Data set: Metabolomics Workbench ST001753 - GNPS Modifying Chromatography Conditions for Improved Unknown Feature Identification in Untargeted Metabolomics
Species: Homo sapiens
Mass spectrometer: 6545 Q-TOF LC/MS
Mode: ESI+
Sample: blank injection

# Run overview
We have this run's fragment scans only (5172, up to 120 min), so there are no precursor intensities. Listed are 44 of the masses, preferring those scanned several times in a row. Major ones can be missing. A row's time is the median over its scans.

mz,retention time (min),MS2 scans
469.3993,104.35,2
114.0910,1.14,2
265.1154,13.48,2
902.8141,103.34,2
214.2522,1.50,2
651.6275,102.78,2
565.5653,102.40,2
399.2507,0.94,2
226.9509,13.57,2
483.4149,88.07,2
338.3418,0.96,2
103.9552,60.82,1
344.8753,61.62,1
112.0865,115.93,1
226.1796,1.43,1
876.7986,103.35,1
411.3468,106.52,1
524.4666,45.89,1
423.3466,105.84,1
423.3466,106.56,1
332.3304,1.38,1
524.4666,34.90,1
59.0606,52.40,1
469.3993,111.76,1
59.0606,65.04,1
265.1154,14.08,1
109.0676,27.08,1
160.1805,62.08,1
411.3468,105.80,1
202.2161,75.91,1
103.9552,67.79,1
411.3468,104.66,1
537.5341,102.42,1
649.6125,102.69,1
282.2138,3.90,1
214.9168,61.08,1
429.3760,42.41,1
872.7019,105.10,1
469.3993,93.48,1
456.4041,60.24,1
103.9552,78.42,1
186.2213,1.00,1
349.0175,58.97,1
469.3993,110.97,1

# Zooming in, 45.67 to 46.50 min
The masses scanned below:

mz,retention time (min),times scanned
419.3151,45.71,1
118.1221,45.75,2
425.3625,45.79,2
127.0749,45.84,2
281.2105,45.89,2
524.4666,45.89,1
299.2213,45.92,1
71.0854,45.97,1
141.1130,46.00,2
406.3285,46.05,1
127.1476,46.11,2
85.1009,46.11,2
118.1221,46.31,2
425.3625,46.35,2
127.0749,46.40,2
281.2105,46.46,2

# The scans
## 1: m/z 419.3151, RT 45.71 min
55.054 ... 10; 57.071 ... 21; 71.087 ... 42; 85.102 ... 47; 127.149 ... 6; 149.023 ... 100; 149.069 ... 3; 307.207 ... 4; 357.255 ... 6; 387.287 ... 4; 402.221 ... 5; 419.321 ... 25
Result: By mass alone: 127.149 C9H19+, 85.102 C6H13+, 57.071 C4H9+, 55.054 C4H7+.

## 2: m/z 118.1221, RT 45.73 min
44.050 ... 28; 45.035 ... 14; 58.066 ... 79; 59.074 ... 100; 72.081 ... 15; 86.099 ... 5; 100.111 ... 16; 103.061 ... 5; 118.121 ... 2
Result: [M+H]+ of C6H15NO, probably N,N-Diethylethanolamine, CCN(CC)CCO. Estimated probability 0.80. Likely class: Organonitrogen compounds.
Chance of each structure for C6H15NO [M+H]+: N,N-Diethylethanolamine, CCN(CC)CCO (0.80); other (0.20)
Peaks: 100.111 C6H14N+ (H2O lost); 72.081 C4H10N+ (C2H6O lost); 58.066 C3H8N+ (C3H8O lost); 44.050 C2H6N+ (C4H10O lost)

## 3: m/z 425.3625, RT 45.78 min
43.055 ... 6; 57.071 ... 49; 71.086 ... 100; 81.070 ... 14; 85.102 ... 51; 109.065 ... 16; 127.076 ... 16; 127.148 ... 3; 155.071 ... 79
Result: C26H48O4, seen as [M+H]+. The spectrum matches DINCH, CC(C)CCCCCCOC(=O)C1CCCCC1C(=O)OCCCCCCC(C)C (MSI level 2).
Peaks: 155.071 C8H11O3+; 127.148 C9H19+ (*CCCCCCC(C)C); 127.076 C7H11O2+; 109.065 C7H9O+; 85.102 C6H13+ (*CCCC(C)C); 81.070 C6H9+; 71.086 C5H11+ (*CCC(C)C); 57.071 C4H9+ (*CC(C)C)

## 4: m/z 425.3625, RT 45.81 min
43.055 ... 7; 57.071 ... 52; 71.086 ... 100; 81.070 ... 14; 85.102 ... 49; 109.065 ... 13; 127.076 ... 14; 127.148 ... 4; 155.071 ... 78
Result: DINCH, C26H48O4, [M+H]+, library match (level 2). SMILES CC(C)CCCCCCOC(=O)C1CCCCC1C(=O)OCCCCCCC(C)C.
Peaks: 155.071 C8H11O3+; 127.148 C9H19+ (*CCCCCCC(C)C); 127.076 C7H11O2+; 109.065 C7H9O+; 85.102 C6H13+ (*CCCC(C)C); 81.070 C6H9+; 71.086 C5H11+ (*CCC(C)C); 57.071 C4H9+ (*CC(C)C)

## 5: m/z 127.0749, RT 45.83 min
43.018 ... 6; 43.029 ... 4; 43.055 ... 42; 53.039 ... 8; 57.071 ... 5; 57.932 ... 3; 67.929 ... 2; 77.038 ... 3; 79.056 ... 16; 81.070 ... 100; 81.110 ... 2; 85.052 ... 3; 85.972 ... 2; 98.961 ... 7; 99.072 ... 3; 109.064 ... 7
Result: Likely formula C7H10O2 ([M+H]+, ion C7H11O2+). Estimated probability 0.89.
Peaks: 109.064 C7H9O+ (H2O lost); 81.070 C6H9+ (CH2O2 lost); 57.071 C4H9+ (C3H2O2 lost); 53.039 C4H5+ (C3H6O2 lost); 43.055 C3H7+ (C4H4O2 lost); 43.018 C2H3O+ (C5H8O lost)

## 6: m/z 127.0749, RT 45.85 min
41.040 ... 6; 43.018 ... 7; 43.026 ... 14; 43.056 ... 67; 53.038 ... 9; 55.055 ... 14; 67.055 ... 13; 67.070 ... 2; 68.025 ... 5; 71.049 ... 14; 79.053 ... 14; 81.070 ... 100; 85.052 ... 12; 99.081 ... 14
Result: Likely formula C7H10O2 ([M+H]+, ion C7H11O2+). Estimated probability 0.88.
Peaks: 99.081 C6H11O+ (CO lost); 81.070 C6H9+ (CH2O2 lost); 79.053 C6H7+ (CH4O2 lost); 71.049 C4H7O+ (C3H4O lost); 67.055 C5H7+ (C2H4O2 lost); 55.055 C4H7+ (C3H4O2 lost); 53.038 C4H5+ (C3H6O2 lost); 43.018 C2H3O+ (C5H8O lost)

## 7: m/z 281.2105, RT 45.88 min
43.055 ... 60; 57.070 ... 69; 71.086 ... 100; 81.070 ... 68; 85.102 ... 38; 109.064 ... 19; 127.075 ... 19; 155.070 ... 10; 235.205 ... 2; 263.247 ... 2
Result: Ion formula C17H29O3+; adduct and structure open. Estimated probability 0.99.
Peaks: 155.070 C8H11O3+; 127.075 C7H11O2+; 109.064 C7H9O+; 85.102 C6H13+; 81.070 C6H9+; 71.086 C5H11+; 57.070 C4H9+; 43.055 C3H7+

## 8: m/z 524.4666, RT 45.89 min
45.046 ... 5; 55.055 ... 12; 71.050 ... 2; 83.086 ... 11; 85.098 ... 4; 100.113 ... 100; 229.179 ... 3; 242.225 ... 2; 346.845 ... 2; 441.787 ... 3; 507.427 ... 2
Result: Tentative composition C32H62NO4+. Estimated probability 0.57.
Peaks: 100.113 C6H14N+; 83.086 C6H11+; 55.055 C4H7+

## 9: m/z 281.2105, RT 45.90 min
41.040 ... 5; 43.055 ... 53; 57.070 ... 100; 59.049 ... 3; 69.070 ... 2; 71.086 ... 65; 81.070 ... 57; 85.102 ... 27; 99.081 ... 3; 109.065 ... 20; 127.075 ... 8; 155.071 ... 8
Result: Ion formula C17H29O3+; adduct and structure open. Estimated probability 0.99.
Peaks: 155.071 C8H11O3+; 127.075 C7H11O2+; 109.065 C7H9O+; 85.102 C6H13+; 81.070 C6H9+; 71.086 C5H11+; 57.070 C4H9+; 43.055 C3H7+

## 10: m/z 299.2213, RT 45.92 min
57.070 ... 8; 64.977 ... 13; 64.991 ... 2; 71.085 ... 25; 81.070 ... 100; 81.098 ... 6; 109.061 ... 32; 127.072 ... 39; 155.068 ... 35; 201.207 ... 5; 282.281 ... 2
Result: Ion formula C17H31O4+; adduct and structure open. This ion alone may not settle the call. Estimated probability 0.90.
Peaks: 81.070 C6H9+; 71.085 C5H11+; 57.070 C4H9+

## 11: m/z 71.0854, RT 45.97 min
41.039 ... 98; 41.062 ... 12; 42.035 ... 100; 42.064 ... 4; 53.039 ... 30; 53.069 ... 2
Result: Ion formula C5H11+; adduct and structure open. Possibly formed in the source. Much of the strong signal is not assigned to this ion.

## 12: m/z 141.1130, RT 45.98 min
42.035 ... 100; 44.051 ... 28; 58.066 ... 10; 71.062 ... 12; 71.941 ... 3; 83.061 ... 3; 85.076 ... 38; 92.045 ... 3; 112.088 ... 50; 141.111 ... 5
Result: Tentative composition C6H13N4+. This ion alone may not settle the call.

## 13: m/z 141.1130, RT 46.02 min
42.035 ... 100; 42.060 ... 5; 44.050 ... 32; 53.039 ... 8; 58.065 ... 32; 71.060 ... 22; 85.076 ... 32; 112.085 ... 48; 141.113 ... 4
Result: Methenamine, C6H12N4, [M+H]+, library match (level 2). SMILES C1N2CN3CN1CN(C2)C3. Belongs to Organoheterocyclic compounds / Triazinanes.
Peaks: 141.113 C6H13N4+ precursor; 85.076 C4H9N2+ (C2H4N2 lost); 71.060 C3H7N2+ (C3H6N2 lost); 58.065 C3H8N+ (C3H5N3 lost); 44.050 C2H6N+ (C4H7N3 lost); 42.035 C2H4N+ (C4H9N3 lost)

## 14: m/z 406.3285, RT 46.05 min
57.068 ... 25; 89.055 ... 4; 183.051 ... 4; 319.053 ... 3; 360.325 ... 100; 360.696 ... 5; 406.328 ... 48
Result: Mass differences fit CH2O2 to 360.325. Ranked ion formulas (unconfirmed): C25H44NO3+, score 0.56. The first would be C25H43NO3 as [M+H]+.

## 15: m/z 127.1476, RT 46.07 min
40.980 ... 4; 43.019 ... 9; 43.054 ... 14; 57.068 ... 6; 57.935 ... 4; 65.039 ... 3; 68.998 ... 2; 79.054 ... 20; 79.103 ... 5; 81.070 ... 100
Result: Tentative composition C9H19+. The call may need more than this one scan. Much of the strong signal is not assigned to this ion.

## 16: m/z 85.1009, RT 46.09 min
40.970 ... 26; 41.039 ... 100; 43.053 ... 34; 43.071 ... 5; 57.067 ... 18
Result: Ion formula C6H13+; adduct and structure open. A better scan would help confirm this. Estimated probability 0.92.
Peaks: 43.053 C3H7+ (C3H6 lost); 41.039 C3H5+ (C3H8 lost)

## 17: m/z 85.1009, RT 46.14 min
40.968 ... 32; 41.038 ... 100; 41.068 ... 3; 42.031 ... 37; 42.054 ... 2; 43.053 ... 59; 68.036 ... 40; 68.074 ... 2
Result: Ion formula C6H13+; adduct and structure open. Estimated probability 0.93.
Peaks: 43.053 C3H7+ (C3H6 lost); 41.038 C3H5+ (C3H8 lost)

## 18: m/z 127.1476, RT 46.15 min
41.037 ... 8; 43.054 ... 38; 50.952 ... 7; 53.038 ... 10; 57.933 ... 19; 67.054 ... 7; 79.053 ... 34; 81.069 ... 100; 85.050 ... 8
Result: Ion formula C9H19+; adduct and structure open. Much of the strong signal is not assigned to this ion.

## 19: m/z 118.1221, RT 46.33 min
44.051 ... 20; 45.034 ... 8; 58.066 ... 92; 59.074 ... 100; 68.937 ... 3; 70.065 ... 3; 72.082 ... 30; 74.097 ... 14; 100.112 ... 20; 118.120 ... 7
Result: [M+H]+ of C6H15NO, probably N,N-Diethylethanolamine, CCN(CC)CCO. Estimated probability 0.80. Likely class: Organonitrogen compounds.
Chance of each structure for C6H15NO [M+H]+: N,N-Diethylethanolamine, CCN(CC)CCO (0.80); other (0.20)
Peaks: 100.112 C6H14N+ (H2O lost); 74.097 C4H12N+ (C2H4O lost); 58.066 C3H8N+ (C3H8O lost); 45.034 C2H5O+ (C4H11N lost); 44.051 C2H6N+ (C4H10O lost)

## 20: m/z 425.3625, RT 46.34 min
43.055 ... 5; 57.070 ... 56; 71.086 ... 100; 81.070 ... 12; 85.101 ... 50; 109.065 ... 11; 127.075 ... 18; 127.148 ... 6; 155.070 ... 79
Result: Putatively DINCH (C26H48O4, [M+H]+): C1CCC(C(=O)OCCCCCCC(C)C)C(C(=O)OCCCCCCC(C)C)C1.
Peaks: 155.070 C8H11O3+; 127.148 C9H19+ (*CCCCCCC(C)C); 127.075 C7H11O2+; 109.065 C7H9O+; 85.101 C6H13+ (*CCCC(C)C); 81.070 C6H9+; 71.086 C5H11+ (*CCC(C)C); 57.070 C4H9+ (*CC(C)C)

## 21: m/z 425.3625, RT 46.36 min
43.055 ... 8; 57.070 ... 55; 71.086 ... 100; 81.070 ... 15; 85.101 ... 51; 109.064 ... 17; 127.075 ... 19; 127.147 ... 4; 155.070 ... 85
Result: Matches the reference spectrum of DINCH. Formula C26H48O4, ion [M+H]+, structure C1(C(=O)OCCCCCCC(C)C)CCCCC1C(=O)OCCCCCCC(C)C.
Peaks: 155.070 C8H11O3+; 127.147 C9H19+ (*CCCCCCC(C)C); 127.075 C7H11O2+; 109.064 C7H9O+; 85.101 C6H13+ (*CCCC(C)C); 81.070 C6H9+; 71.086 C5H11+ (*CCC(C)C); 57.070 C4H9+ (*CC(C)C)

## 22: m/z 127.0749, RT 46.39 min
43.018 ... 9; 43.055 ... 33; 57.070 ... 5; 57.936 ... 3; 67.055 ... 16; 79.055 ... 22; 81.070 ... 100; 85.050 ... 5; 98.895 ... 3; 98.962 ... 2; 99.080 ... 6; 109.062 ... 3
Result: Ion formula C7H11O2+; adduct and structure open. Estimated probability 1.00.
Peaks: 99.080 C6H11O+ (CO lost); 81.070 C6H9+ (CH2O2 lost); 79.055 C6H7+ (CH4O2 lost); 67.055 C5H7+ (C2H4O2 lost); 57.070 C4H9+ (C3H2O2 lost); 43.055 C3H7+ (C4H4O2 lost); 43.018 C2H3O+ (C5H8O lost)

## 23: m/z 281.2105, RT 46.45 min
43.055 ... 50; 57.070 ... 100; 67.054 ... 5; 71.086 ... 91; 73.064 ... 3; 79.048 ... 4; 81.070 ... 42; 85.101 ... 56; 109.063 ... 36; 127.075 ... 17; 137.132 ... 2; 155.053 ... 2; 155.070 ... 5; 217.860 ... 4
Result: Ion formula C17H29O3+; adduct and structure open. Estimated probability 0.99.
Peaks: 155.070 C8H11O3+; 127.075 C7H11O2+; 85.101 C6H13+; 81.070 C6H9+; 71.086 C5H11+; 67.054 C5H7+; 57.070 C4H9+; 43.055 C3H7+

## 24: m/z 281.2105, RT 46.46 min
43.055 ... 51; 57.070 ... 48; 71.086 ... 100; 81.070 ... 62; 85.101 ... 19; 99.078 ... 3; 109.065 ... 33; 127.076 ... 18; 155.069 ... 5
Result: Ion formula C17H29O3+; adduct and structure open. Estimated probability 0.99.
Peaks: 127.076 C7H11O2+; 109.065 C7H9O+; 85.101 C6H13+; 81.070 C6H9+; 71.086 C5H11+; 57.070 C4H9+; 43.055 C3H7+

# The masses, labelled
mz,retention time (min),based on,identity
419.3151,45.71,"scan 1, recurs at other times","unknown (perhaps background, or a peak's tail)"
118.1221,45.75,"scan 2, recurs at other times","likely N,N-Diethylethanolamine, C6H15NO [M+H]+, usually a lab contaminant (perhaps background, or a peak's tail)"
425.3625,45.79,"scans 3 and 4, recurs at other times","putatively DINCH, C26H48O4 [M+H]+, usually a lab contaminant (perhaps background, or a peak's tail)"
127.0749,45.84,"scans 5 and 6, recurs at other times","probably C7H10O2 [M+H]+ (perhaps background, or a peak's tail)"
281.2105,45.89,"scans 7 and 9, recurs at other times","C17H29O3+ (perhaps background, or a peak's tail)"
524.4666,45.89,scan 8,tentatively C32H62NO4+
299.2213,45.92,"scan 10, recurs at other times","probably C17H31O4+ (perhaps background, or a peak's tail)"
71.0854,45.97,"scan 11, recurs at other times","probably C5H11+ (the spectrum may be mixed) (perhaps background, or a peak's tail)"
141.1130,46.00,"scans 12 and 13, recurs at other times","putatively Methenamine, C6H12N4 [M+H]+, usually a lab contaminant (perhaps background, or a peak's tail)"
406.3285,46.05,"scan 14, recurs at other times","unknown (perhaps background, or a peak's tail)"
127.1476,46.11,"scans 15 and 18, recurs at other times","tentatively C9H19+ (the spectrum may be mixed) (perhaps background, or a peak's tail)"
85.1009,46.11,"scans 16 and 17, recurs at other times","probably C6H13+ (perhaps background, or a peak's tail)"
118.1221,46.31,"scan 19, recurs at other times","likely N,N-Diethylethanolamine, C6H15NO [M+H]+, usually a lab contaminant (perhaps background, or a peak's tail)"
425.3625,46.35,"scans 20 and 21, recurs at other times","putatively DINCH, C26H48O4 [M+H]+, usually a lab contaminant (perhaps background, or a peak's tail)"
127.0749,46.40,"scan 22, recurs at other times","C7H11O2+ (perhaps background, or a peak's tail)"
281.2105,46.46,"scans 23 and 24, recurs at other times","C17H29O3+ (perhaps background, or a peak's tail)"